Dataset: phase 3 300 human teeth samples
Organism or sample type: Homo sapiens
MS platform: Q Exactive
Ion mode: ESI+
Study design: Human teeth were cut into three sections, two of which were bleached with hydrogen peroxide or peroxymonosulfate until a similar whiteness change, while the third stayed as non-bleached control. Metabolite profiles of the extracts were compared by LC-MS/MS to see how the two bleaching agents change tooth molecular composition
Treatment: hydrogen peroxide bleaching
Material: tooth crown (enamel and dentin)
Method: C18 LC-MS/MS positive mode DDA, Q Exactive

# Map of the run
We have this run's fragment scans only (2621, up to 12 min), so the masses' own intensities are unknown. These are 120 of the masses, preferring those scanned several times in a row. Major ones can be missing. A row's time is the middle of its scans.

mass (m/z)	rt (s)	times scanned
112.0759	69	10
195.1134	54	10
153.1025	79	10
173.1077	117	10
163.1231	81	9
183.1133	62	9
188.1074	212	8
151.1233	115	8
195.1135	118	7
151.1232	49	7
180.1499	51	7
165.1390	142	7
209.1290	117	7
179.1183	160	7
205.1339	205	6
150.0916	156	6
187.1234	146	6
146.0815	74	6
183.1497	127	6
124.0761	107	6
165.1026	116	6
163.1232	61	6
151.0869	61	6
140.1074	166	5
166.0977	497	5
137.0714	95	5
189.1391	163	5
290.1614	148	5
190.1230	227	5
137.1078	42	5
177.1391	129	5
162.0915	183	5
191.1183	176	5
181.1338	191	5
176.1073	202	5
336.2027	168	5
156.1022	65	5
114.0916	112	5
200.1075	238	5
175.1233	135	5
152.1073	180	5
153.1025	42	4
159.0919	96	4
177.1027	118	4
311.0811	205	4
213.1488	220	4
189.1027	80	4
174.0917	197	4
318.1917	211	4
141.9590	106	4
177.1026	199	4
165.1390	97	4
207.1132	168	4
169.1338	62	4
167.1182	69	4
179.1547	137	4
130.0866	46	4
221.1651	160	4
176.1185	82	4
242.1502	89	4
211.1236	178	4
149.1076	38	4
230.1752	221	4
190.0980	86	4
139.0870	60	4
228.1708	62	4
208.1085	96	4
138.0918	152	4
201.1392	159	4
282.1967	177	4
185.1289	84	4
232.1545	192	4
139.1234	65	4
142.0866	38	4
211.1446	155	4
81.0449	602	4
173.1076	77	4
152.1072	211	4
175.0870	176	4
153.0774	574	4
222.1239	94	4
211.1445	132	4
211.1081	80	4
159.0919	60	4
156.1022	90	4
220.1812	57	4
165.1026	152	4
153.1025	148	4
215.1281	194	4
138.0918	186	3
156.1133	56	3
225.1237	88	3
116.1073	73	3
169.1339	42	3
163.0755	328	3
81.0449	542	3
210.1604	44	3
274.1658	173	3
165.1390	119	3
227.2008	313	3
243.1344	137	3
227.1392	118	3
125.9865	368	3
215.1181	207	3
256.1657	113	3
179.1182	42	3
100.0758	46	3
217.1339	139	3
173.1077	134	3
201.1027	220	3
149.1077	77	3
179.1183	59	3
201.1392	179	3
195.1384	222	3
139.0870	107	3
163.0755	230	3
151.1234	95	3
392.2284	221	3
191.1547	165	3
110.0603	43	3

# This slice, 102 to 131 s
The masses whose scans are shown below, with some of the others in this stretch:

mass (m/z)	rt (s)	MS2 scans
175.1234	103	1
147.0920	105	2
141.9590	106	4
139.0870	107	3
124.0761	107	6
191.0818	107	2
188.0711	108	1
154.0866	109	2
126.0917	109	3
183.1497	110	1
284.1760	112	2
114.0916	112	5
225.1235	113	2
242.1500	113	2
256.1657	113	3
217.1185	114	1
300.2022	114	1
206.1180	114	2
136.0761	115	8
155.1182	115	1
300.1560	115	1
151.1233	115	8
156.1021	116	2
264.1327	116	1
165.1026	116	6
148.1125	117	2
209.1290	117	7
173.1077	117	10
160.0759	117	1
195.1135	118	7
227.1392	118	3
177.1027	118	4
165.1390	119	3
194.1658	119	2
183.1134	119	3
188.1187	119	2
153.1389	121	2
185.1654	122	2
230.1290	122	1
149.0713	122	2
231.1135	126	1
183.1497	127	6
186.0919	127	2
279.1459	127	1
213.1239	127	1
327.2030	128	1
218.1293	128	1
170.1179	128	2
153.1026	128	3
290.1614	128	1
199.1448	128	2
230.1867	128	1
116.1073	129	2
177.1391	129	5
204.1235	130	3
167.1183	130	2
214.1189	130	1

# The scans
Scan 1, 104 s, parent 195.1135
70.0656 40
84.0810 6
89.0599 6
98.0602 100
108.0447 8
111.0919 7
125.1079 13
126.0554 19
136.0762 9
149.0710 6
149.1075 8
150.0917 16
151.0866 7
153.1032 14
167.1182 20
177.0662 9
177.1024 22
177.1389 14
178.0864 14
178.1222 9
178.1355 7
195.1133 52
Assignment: Composition C10H15N2O2+; not identified further.
Peak formulas, by exact mass:
  70.0656: C4H8N+
  84.0810: C5H10N+
  98.0602: C5H8NO+ (loss of C5H7NO)
  108.0447: C6H6NO+ (loss of C4H9NO)
  111.0919: C6H11N2+ (loss of C4H4O2)
  125.1079: C7H13N2+ (loss of C3H2O2)
  126.0554: C6H8NO2+ (loss of C4H7N)
  136.0762: C8H10NO+ (loss of C2H5NO)
  149.0710: C8H9N2O+ (loss of C2H6O)
  149.1075: C9H13N2+ (loss of CH2O2)
  150.0917: C9H12NO+ (loss of CH3NO)
  151.0866: C8H11N2O+ (loss of C2H4O)
  153.1032: C8H13N2O+ (loss of C2H2O)
  167.1182: C9H15N2O+ (loss of CO)
  177.1024: C10H13N2O+ (loss of H2O)
  178.0864: C10H12NO2+ (loss of NH3)
  195.1133: precursor

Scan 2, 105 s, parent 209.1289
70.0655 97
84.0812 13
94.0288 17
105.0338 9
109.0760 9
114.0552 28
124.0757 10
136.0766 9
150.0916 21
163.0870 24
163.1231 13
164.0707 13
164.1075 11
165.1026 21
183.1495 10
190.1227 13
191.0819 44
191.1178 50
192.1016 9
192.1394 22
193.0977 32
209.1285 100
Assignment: Composition C11H17N2O2+; not identified further.
Peak formulas, by exact mass:
  70.0655: C4H8N+
  84.0812: C5H10N+
  94.0288: C5H4NO+
  105.0338: C7H5O+
  109.0760: C6H9N2+
  114.0552: C5H8NO2+ (loss of C6H9N)
  124.0757: C7H10NO+ (loss of C4H7NO)
  136.0766: C8H10NO+ (loss of C3H7NO)
  150.0916: C9H12NO+ (loss of C2H5NO)
  163.0870: C9H11N2O+ (loss of C2H6O)
  163.1231: C10H15N2+ (loss of CH2O2)
  164.0707: C9H10NO2+ (loss of C2H7N)
  164.1075: C10H14NO+ (loss of CH3NO)
  165.1026: C9H13N2O+ (loss of C2H4O)
  191.1178: C11H15N2O+ (loss of H2O)
  192.1016: C11H14NO2+ (loss of NH3)
  193.0977: C10H13N2O2+ (loss of CH4)
  209.1285: precursor

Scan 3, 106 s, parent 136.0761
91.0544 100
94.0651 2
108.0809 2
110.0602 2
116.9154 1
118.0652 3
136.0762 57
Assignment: Composition C8H10NO+; not identified further. Class: Benzene and substituted derivatives.
Peak formulas, by exact mass:
  91.0544: C7H7+ (loss of CH3NO)
  136.0762: precursor

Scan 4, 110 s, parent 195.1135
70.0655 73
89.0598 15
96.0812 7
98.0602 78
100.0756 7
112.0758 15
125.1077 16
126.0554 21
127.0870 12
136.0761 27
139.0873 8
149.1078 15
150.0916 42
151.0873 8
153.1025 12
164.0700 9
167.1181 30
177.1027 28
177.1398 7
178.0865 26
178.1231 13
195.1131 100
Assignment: Composition C10H15N2O2+; not identified further.
Peak formulas, by exact mass:
  70.0655: C4H8N+
  96.0812: C6H10N+ (loss of C4H5NO2)
  98.0602: C5H8NO+ (loss of C5H7NO)
  100.0756: C5H10NO+ (loss of C5H5NO)
  112.0758: C6H10NO+ (loss of C4H5NO)
  125.1077: C7H13N2+ (loss of C3H2O2)
  126.0554: C6H8NO2+ (loss of C4H7N)
  127.0870: C6H11N2O+ (loss of C4H4O)
  136.0761: C8H10NO+ (loss of C2H5NO)
  139.0873: C7H11N2O+ (loss of C3H4O)
  149.1078: C9H13N2+ (loss of CH2O2)
  150.0916: C9H12NO+ (loss of CH3NO)
  151.0873: C8H11N2O+ (loss of C2H4O)
  153.1025: C8H13N2O+ (loss of C2H2O)
  164.0700: C9H10NO2+ (loss of CH5N)
  167.1181: C9H15N2O+ (loss of CO)
  177.1027: C10H13N2O+ (loss of H2O)
  178.0865: C10H12NO2+ (loss of NH3)
  195.1131: precursor

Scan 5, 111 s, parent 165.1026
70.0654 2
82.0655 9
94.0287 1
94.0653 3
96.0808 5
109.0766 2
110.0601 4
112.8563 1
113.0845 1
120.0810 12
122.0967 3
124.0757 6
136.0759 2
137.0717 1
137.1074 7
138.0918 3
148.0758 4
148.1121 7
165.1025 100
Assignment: Composition C9H13N2O+; not identified further.
Peak formulas, by exact mass:
  70.0654: C4H8N+ (loss of C5H5NO)
  82.0655: C5H8N+ (loss of C4H5NO)
  94.0287: C5H4NO+ (loss of C4H9N)
  94.0653: C6H8N+ (loss of C3H5NO)
  96.0808: C6H10N+ (loss of C3H3NO)
  109.0766: C6H9N2+ (loss of C3H4O)
  110.0601: C6H8NO+ (loss of C3H5N)
  120.0810: C8H10N+ (loss of CH3NO)
  122.0967: C8H12N+ (loss of HNCO)
  124.0757: C7H10NO+ (loss of C2H3N)
  136.0759: C8H10NO+ (loss of CH3N)
  137.0717: C7H9N2O+ (loss of C2H4)
  137.1074: C8H13N2+ (loss of CO)
  138.0918: C8H12NO+ (loss of HCN)
  148.0758: C9H10NO+ (loss of NH3)
  165.1025: precursor

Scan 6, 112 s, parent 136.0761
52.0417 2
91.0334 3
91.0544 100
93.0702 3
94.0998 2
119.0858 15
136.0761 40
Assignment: Composition C8H10NO+; not identified further. May be an in-source fragment.
Peak formulas, by exact mass:
  91.0544: C7H7+ (loss of CH3NO)
  136.0761: precursor

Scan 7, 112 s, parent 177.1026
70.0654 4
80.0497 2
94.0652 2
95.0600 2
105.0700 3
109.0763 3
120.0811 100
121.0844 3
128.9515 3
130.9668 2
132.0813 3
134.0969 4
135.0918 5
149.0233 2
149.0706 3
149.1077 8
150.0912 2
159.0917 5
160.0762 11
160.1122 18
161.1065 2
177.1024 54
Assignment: Composition C10H13N2O+; not identified further.
Peak formulas, by exact mass:
  120.0811: C8H10N+ (loss of C2H3NO)
  135.0918: C8H11N2+ (loss of C2H2O)
  149.1077: C9H13N2+ (loss of CO)
  159.0917: C10H11N2+ (loss of H2O)
  160.0762: C10H10NO+ (loss of NH3)
  177.1024: precursor

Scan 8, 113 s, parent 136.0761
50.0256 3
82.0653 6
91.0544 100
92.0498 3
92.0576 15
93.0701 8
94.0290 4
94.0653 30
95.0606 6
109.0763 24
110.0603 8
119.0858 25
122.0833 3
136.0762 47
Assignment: Composition C8H10NO+; not identified further. May be an in-source fragment.
Peak formulas, by exact mass:
  82.0653: C5H8N+ (loss of C3H2O)
  91.0544: C7H7+ (loss of CH3NO)
  93.0701: C7H9+ (loss of HNCO)
  94.0290: C5H4NO+ (loss of C3H6)
  94.0653: C6H8N+ (loss of C2H2O)
  110.0603: C6H8NO+ (loss of C2H2)
  136.0762: precursor

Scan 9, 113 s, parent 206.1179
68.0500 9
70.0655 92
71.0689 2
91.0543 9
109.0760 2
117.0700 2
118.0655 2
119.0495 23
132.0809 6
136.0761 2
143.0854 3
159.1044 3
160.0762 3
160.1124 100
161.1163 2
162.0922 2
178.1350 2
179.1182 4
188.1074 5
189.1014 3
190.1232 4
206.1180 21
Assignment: Likely formula C12H15NO2 ([M+H]+, ion C12H16NO2+).
Possible structures for C12H15NO2 [M+H]+ (probability):
  (3-methylphenyl) pyrrolidine-2-carboxylate, Cc1cccc(OC(=O)C2CCCN2)c1, p=5%
  O=C(C1CCCN1)C(O)c1ccccc1 (in silico), p=5%
  none of these, p=90%
Peak formulas, by exact mass:
  68.0500: C4H6N+
  70.0655: C4H8N+
  91.0543: C7H7+
  119.0495: C8H7O+ (loss of C4H9NO)
  132.0809: C9H10N+ (loss of C3H6O2)
  160.1124: C11H14N+ (loss of CH2O2)
  188.1074: C12H14NO+ (loss of H2O)
  206.1180: precursor

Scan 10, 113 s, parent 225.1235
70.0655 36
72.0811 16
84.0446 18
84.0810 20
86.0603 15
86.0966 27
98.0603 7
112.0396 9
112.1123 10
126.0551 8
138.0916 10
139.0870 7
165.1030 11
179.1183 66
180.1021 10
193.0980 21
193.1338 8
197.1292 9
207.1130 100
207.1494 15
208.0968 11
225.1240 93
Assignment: Composition C11H17N2O3+; not identified further. Class: Carboxylic acids and derivatives.
Peak formulas, by exact mass:
  70.0655: C4H8N+
  72.0811: C4H10N+
  84.0446: C4H6NO+
  84.0810: C5H10N+
  86.0603: C4H8NO+
  86.0966: C5H12N+
  98.0603: C5H8NO+
  112.0396: C5H6NO2+
  112.1123: C7H14N+
  126.0551: C6H8NO2+ (loss of C5H9NO)
  138.0916: C8H12NO+ (loss of C3H5NO2)
  139.0870: C7H11N2O+ (loss of C4H6O2)
  165.1030: C9H13N2O+ (loss of C2H4O2)
  179.1183: C10H15N2O+ (loss of CH2O2)
  180.1021: C10H14NO2+ (loss of CH3NO)
  193.0980: C10H13N2O2+ (loss of CH4O)
  197.1292: C10H17N2O2+ (loss of CO)
  207.1130: C11H15N2O2+ (loss of H2O)
  208.0968: C11H14NO3+ (loss of NH3)
  225.1240: precursor

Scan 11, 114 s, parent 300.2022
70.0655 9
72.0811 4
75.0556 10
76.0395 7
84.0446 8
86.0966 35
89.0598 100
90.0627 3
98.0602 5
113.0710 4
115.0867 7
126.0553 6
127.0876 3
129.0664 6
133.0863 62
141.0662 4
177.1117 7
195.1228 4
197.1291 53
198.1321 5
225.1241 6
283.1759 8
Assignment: Composition C12H30NO7+; not identified further.
Peak formulas, by exact mass:
  89.0598: C4H9O2+
  133.0863: C6H13O3+
  283.1759: C12H27O7+ (loss of NH3)

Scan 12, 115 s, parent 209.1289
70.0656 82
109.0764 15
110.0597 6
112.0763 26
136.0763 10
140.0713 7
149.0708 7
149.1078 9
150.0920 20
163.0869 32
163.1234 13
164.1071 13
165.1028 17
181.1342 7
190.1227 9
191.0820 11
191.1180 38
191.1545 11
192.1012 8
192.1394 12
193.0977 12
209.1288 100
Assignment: Composition C11H17N2O2+; not identified further.
Peak formulas, by exact mass:
  70.0656: C4H8N+
  109.0764: C6H9N2+
  110.0597: C6H8NO+ (loss of C5H9NO)
  112.0763: C6H10NO+ (loss of C5H7NO)
  136.0763: C8H10NO+ (loss of C3H7NO)
  140.0713: C7H10NO2+ (loss of C4H7N)
  149.0708: C8H9N2O+ (loss of C3H8O)
  149.1078: C9H13N2+ (loss of C2H4O2)
  150.0920: C9H12NO+ (loss of C2H5NO)
  163.0869: C9H11N2O+ (loss of C2H6O)
  163.1234: C10H15N2+ (loss of CH2O2)
  164.1071: C10H14NO+ (loss of CH3NO)
  165.1028: C9H13N2O+ (loss of C2H4O)
  181.1342: C10H17N2O+ (loss of CO)
  191.1180: C11H15N2O+ (loss of H2O)
  193.0977: C10H13N2O2+ (loss of CH4)
  209.1288: precursor

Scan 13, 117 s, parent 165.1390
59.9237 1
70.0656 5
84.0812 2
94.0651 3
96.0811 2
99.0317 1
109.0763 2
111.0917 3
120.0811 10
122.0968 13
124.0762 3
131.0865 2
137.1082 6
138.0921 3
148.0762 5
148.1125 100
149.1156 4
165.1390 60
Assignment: Composition C10H17N2+; not identified further.
Peak formulas, by exact mass:
  70.0656: C4H8N+ (loss of C6H9N)
  120.0811: C8H10N+ (loss of C2H7N)
  122.0968: C8H12N+ (loss of C2H5N)
  137.1082: C8H13N2+ (loss of C2H4)
  148.1125: C10H14N+ (loss of NH3)
  165.1390: precursor

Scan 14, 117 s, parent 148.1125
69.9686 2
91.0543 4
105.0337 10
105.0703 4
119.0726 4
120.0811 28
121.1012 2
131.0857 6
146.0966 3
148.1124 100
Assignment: Composition C10H14N+; not identified further.
Peak formulas, by exact mass:
  91.0543: C7H7+ (loss of C3H7N)
  105.0703: C8H9+ (loss of C2H5N)
  119.0726: C8H9N+•
  120.0811: C8H10N+ (loss of C2H4)
  121.1012: C9H13+ (loss of HCN)
  131.0857: C10H11+ (loss of NH3)
  148.1124: precursor

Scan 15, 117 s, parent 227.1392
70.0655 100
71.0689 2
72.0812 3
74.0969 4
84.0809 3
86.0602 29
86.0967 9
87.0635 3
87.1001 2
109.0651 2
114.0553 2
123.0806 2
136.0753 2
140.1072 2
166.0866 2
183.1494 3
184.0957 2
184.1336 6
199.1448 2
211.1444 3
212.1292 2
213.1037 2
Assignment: Likely formula C11H18N2O3 ([M+H]+, ion C11H19N2O3+). Class: Carboxylic acids and derivatives.
Peak formulas, by exact mass:
  70.0655: C4H8N+
  86.0602: C4H8NO+
  86.0967: C5H12N+
  184.1336: C10H18NO2+ (loss of HNCO)

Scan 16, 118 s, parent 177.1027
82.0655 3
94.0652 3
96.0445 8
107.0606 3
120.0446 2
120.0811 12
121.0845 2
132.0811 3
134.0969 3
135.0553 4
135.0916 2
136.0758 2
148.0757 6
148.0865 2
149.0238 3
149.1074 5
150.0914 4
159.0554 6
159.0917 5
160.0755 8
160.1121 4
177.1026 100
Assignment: Composition C10H13N2O+; not identified further.
Peak formulas, by exact mass:
  82.0655: C5H8N+ (loss of C5H5NO)
  94.0652: C6H8N+ (loss of C4H5NO)
  96.0445: C5H6NO+ (loss of C5H7N)
  107.0606: C6H7N2+ (loss of C4H6O)
  120.0446: C7H6NO+ (loss of C3H7N)
  120.0811: C8H10N+ (loss of C2H3NO)
  132.0811: C9H10N+ (loss of CH3NO)
  134.0969: C9H12N+ (loss of HNCO)
  135.0553: C7H7N2O+ (loss of C3H6)
  135.0916: C8H11N2+ (loss of C2H2O)
  136.0758: C8H10NO+ (loss of C2H3N)
  148.0757: C9H10NO+ (loss of CH3N)
  149.1074: C9H13N2+ (loss of CO)
  150.0914: C9H12NO+ (loss of HCN)
  159.0917: C10H11N2+ (loss of H2O)
  160.0755: C10H10NO+ (loss of NH3)
  177.1026: precursor

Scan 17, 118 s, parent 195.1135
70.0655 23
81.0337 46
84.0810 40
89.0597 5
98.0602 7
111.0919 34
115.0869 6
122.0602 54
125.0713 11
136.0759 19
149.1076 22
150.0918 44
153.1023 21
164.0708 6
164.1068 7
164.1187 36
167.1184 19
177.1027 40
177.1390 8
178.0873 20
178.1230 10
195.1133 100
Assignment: Composition C10H15N2O2+; not identified further.
Peak formulas, by exact mass:
  70.0655: C4H8N+
  81.0337: C5H5O+
  84.0810: C5H10N+
  98.0602: C5H8NO+ (loss of C5H7NO)
  111.0919: C6H11N2+ (loss of C4H4O2)
  115.0869: C5H11N2O+ (loss of C5H4O)
  122.0602: C7H8NO+ (loss of C3H7NO)
  125.0713: C6H9N2O+ (loss of C4H6O)
  136.0759: C8H10NO+ (loss of C2H5NO)
  149.1076: C9H13N2+ (loss of CH2O2)
  150.0918: C9H12NO+ (loss of CH3NO)
  153.1023: C8H13N2O+ (loss of C2H2O)
  164.0708: C9H10NO2+ (loss of CH5N)
  167.1184: C9H15N2O+ (loss of CO)
  177.1027: C10H13N2O+ (loss of H2O)
  178.0873: C10H12NO2+ (loss of NH3)
  195.1133: precursor

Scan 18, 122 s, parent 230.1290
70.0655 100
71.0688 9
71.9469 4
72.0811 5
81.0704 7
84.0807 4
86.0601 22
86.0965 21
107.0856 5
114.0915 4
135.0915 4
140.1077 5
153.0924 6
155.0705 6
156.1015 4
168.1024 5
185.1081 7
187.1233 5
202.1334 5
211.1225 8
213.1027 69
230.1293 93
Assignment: Composition C13H16N3O+; not identified further.
Possible structures for C13H15N3O [M+H]+ (probability):
  N-(1H-indol-3-yl)pyrrolidine-2-carboxamide, O=C(Nc1c[nH]c2ccccc12)C1CCCN1, p=32%
  none of these, p=68%
Peak formulas, by exact mass:
  70.0655: C4H8N+
  72.0811: C4H10N+
  81.0704: C6H9+
  84.0807: C5H10N+
  86.0601: C4H8NO+
  86.0965: C5H12N+
  107.0856: C8H11+
  185.1081: C12H13N2+ (loss of CH3NO)
  187.1233: C12H15N2+ (loss of HNCO)
  202.1334: C12H16N3+ (loss of CO)
  213.1027: C13H13N2O+ (loss of NH3)
  230.1293: precursor

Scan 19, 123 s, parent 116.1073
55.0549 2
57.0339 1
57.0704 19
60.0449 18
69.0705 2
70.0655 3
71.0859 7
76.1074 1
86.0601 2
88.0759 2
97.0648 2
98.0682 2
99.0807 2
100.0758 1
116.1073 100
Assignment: Composition C6H14NO+; not identified further.
Peak formulas, by exact mass:
  55.0549: C4H7+ (loss of C2H7NO)
  57.0339: C3H5O+ (loss of C3H9N)
  57.0704: C4H9+ (loss of C2H5NO)
  60.0449: C2H6NO+ (loss of C4H8)
  69.0705: C5H9+ (loss of CH5NO)
  70.0655: C4H8N+ (loss of C2H6O)
  71.0859: C5H11+ (loss of CH3NO)
  86.0601: C4H8NO+ (loss of C2H6)
  88.0759: C4H10NO+ (loss of C2H4)
  99.0807: C6H11O+ (loss of NH3)
  100.0758: C5H10NO+ (loss of CH4)
  116.1073: precursor

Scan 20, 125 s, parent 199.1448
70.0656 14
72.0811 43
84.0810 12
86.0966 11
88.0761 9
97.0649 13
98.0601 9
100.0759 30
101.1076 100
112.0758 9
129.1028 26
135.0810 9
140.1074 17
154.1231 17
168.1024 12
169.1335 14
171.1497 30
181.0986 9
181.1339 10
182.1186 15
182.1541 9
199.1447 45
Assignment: Ion formula probably C10H19N2O2+.
Peak formulas, by exact mass:
  70.0656: C4H8N+
  72.0811: C4H10N+
  84.0810: C5H10N+
  86.0966: C5H12N+
  88.0761: C4H10NO+
  97.0649: C6H9O+
  98.0601: C5H8NO+
  100.0759: C5H10NO+ (loss of C5H9NO)
  101.1076: C5H13N2+ (loss of C5H6O2)
  112.0758: C6H10NO+ (loss of C4H9NO)
  129.1028: C6H13N2O+ (loss of C4H6O)
  135.0810: C9H11O+
  140.1074: C8H14NO+ (loss of C2H5NO)
  154.1231: C9H16NO+ (loss of CH3NO)
  168.1024: C9H14NO2+ (loss of CH5N)
  169.1335: C9H17N2O+ (loss of CH2O)
  171.1497: C9H19N2O+ (loss of CO)
  181.1339: C10H17N2O+ (loss of H2O)
  182.1186: C10H16NO2+ (loss of NH3)
  199.1447: precursor

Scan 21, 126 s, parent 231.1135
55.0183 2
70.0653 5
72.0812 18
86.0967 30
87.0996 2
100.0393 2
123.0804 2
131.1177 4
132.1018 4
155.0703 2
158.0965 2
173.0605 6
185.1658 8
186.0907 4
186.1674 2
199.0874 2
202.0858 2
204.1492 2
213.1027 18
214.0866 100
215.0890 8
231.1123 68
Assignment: Likely formula C13H14N2O2 ([M+H]+, ion C13H15N2O2+).
Peak formulas, by exact mass:
  70.0653: C4H8N+
  72.0812: C4H10N+
  173.0605: C11H9O2+ (loss of C2H6N2)
  213.1027: C13H13N2O+ (loss of H2O)
  214.0866: C13H12NO2+ (loss of NH3)
  231.1123: precursor

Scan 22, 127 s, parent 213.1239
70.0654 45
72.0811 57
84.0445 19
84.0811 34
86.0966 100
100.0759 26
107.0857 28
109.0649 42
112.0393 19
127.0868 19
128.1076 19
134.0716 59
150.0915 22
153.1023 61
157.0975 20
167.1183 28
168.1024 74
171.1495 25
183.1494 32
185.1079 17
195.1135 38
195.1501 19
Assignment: Likely formula C10H16N2O3 ([M+H]+, ion C10H17N2O3+).
Peak formulas, by exact mass:
  70.0654: C4H8N+
  72.0811: C4H10N+
  84.0445: C4H6NO+
  84.0811: C5H10N+
  86.0966: C5H12N+
  100.0759: C5H10NO+
  107.0857: C8H11+
  109.0649: C7H9O+
  112.0393: C5H6NO2+
  127.0868: C6H11N2O+ (loss of C4H6O2)
  128.1076: C7H14NO+ (loss of C3H3NO2)
  150.0915: C9H12NO+ (loss of CH5NO2)
  153.1023: C8H13N2O+ (loss of C2H4O2)
  157.0975: C7H13N2O2+ (loss of C3H4O)
  167.1183: C9H15N2O+ (loss of CH2O2)
  168.1024: C9H14NO2+ (loss of CH3NO)
  195.1135: C10H15N2O2+ (loss of H2O)

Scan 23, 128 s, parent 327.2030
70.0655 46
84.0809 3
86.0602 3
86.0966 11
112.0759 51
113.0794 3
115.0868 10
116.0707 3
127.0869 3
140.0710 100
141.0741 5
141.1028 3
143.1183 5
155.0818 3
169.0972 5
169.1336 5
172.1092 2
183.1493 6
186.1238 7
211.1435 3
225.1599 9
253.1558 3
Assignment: Likely formula C15H26N4O4 ([M+H]+, ion C15H27N4O4+). Class: Polypeptides.
Peak formulas, by exact mass:
  70.0655: C4H8N+
  86.0966: C5H12N+
  112.0759: C6H10NO+
  115.0868: C5H11N2O+
  140.0710: C7H10NO2+
  143.1183: C7H15N2O+
  169.0972: C8H13N2O2+
  169.1336: C9H17N2O+
  183.1493: C10H19N2O+
  186.1238: C8H16N3O2+
  225.1599: C12H21N2O2+

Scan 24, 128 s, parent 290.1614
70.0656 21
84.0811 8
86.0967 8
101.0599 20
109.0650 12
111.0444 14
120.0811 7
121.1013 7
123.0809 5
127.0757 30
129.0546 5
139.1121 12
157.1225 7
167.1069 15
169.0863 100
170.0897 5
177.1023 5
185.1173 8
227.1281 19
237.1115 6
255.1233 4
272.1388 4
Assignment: Composition C13H24NO6+; not identified further.
Peak formulas, by exact mass:
  101.0599: C5H9O2+
  109.0650: C7H9O+
  111.0444: C6H7O2+
  121.1013: C9H13+
  123.0809: C8H11O+
  127.0757: C7H11O2+
  129.0546: C6H9O3+
  139.1121: C9H15O+
  157.1225: C9H17O2+
  167.1069: C10H15O2+
  169.0863: C9H13O3+
  185.1173: C10H17O3+
  227.1281: C12H19O4+ (loss of CH5NO2)
  255.1233: C13H19O5+ (loss of H2O + NH3)

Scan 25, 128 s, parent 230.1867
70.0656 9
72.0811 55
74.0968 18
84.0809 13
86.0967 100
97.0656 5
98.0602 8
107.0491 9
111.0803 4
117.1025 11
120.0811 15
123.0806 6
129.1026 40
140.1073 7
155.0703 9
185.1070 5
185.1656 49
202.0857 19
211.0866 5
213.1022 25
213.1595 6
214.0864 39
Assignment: Likely formula C11H23N3O2 ([M+H]+, ion C11H24N3O2+). Class: Carboxylic acids and derivatives.
Peak formulas, by exact mass:
  70.0656: C4H8N+
  72.0811: C4H10N+
  74.0968: C4H12N+
  84.0809: C5H10N+
  86.0967: C5H12N+
  97.0656: C6H9O+
  98.0602: C5H8NO+
  107.0491: C7H7O+
  111.0803: C7H11O+
  117.1025: C5H13N2O+
  120.0811: C8H10N+
  123.0806: C8H11O+
  129.1026: C6H13N2O+
  140.1073: C8H14NO+ (loss of C3H10N2O)
  185.1656: C10H21N2O+ (loss of CH3NO)
  213.1595: C11H21N2O2+ (loss of NH3)

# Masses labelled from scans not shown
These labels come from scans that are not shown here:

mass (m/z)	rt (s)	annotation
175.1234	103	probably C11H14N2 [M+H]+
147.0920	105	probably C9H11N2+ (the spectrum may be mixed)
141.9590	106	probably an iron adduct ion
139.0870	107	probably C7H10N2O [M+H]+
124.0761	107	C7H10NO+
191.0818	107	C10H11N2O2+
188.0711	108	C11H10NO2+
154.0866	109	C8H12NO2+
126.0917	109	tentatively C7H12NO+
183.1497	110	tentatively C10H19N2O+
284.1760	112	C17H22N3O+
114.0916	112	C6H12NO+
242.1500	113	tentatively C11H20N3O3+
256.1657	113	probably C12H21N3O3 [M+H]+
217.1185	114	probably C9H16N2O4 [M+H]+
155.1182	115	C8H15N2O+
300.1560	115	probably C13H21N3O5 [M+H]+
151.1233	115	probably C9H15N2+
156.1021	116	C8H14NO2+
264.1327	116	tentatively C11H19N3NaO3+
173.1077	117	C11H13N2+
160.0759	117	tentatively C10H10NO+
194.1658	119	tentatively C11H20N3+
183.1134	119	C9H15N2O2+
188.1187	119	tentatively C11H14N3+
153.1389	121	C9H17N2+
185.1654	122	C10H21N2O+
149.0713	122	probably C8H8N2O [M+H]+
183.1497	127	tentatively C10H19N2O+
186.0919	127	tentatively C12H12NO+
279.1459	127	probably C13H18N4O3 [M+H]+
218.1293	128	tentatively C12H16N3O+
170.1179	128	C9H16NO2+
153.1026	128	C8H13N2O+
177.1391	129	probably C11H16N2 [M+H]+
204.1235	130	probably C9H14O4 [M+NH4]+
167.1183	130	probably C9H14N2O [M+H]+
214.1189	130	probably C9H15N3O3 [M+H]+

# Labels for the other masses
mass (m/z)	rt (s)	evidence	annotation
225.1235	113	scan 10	C11H17N2O3+
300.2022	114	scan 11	C12H30NO7+
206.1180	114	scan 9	probably C12H15NO2 [M+H]+
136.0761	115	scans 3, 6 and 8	C8H10NO+
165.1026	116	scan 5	C9H13N2O+
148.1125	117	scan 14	C10H14N+
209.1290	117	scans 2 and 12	C11H17N2O2+
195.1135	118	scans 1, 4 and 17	C10H15N2O2+
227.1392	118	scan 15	probably C11H18N2O3 [M+H]+
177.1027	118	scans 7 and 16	C10H13N2O+
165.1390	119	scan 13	C10H17N2+
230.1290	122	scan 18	C13H16N3O+
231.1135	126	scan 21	probably C13H14N2O2 [M+H]+
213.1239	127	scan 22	probably C10H16N2O3 [M+H]+
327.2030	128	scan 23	probably C15H26N4O4 [M+H]+
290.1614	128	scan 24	C13H24NO6+
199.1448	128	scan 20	tentatively C10H19N2O2+
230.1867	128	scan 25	probably C11H23N3O2 [M+H]+
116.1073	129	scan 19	C6H14NO+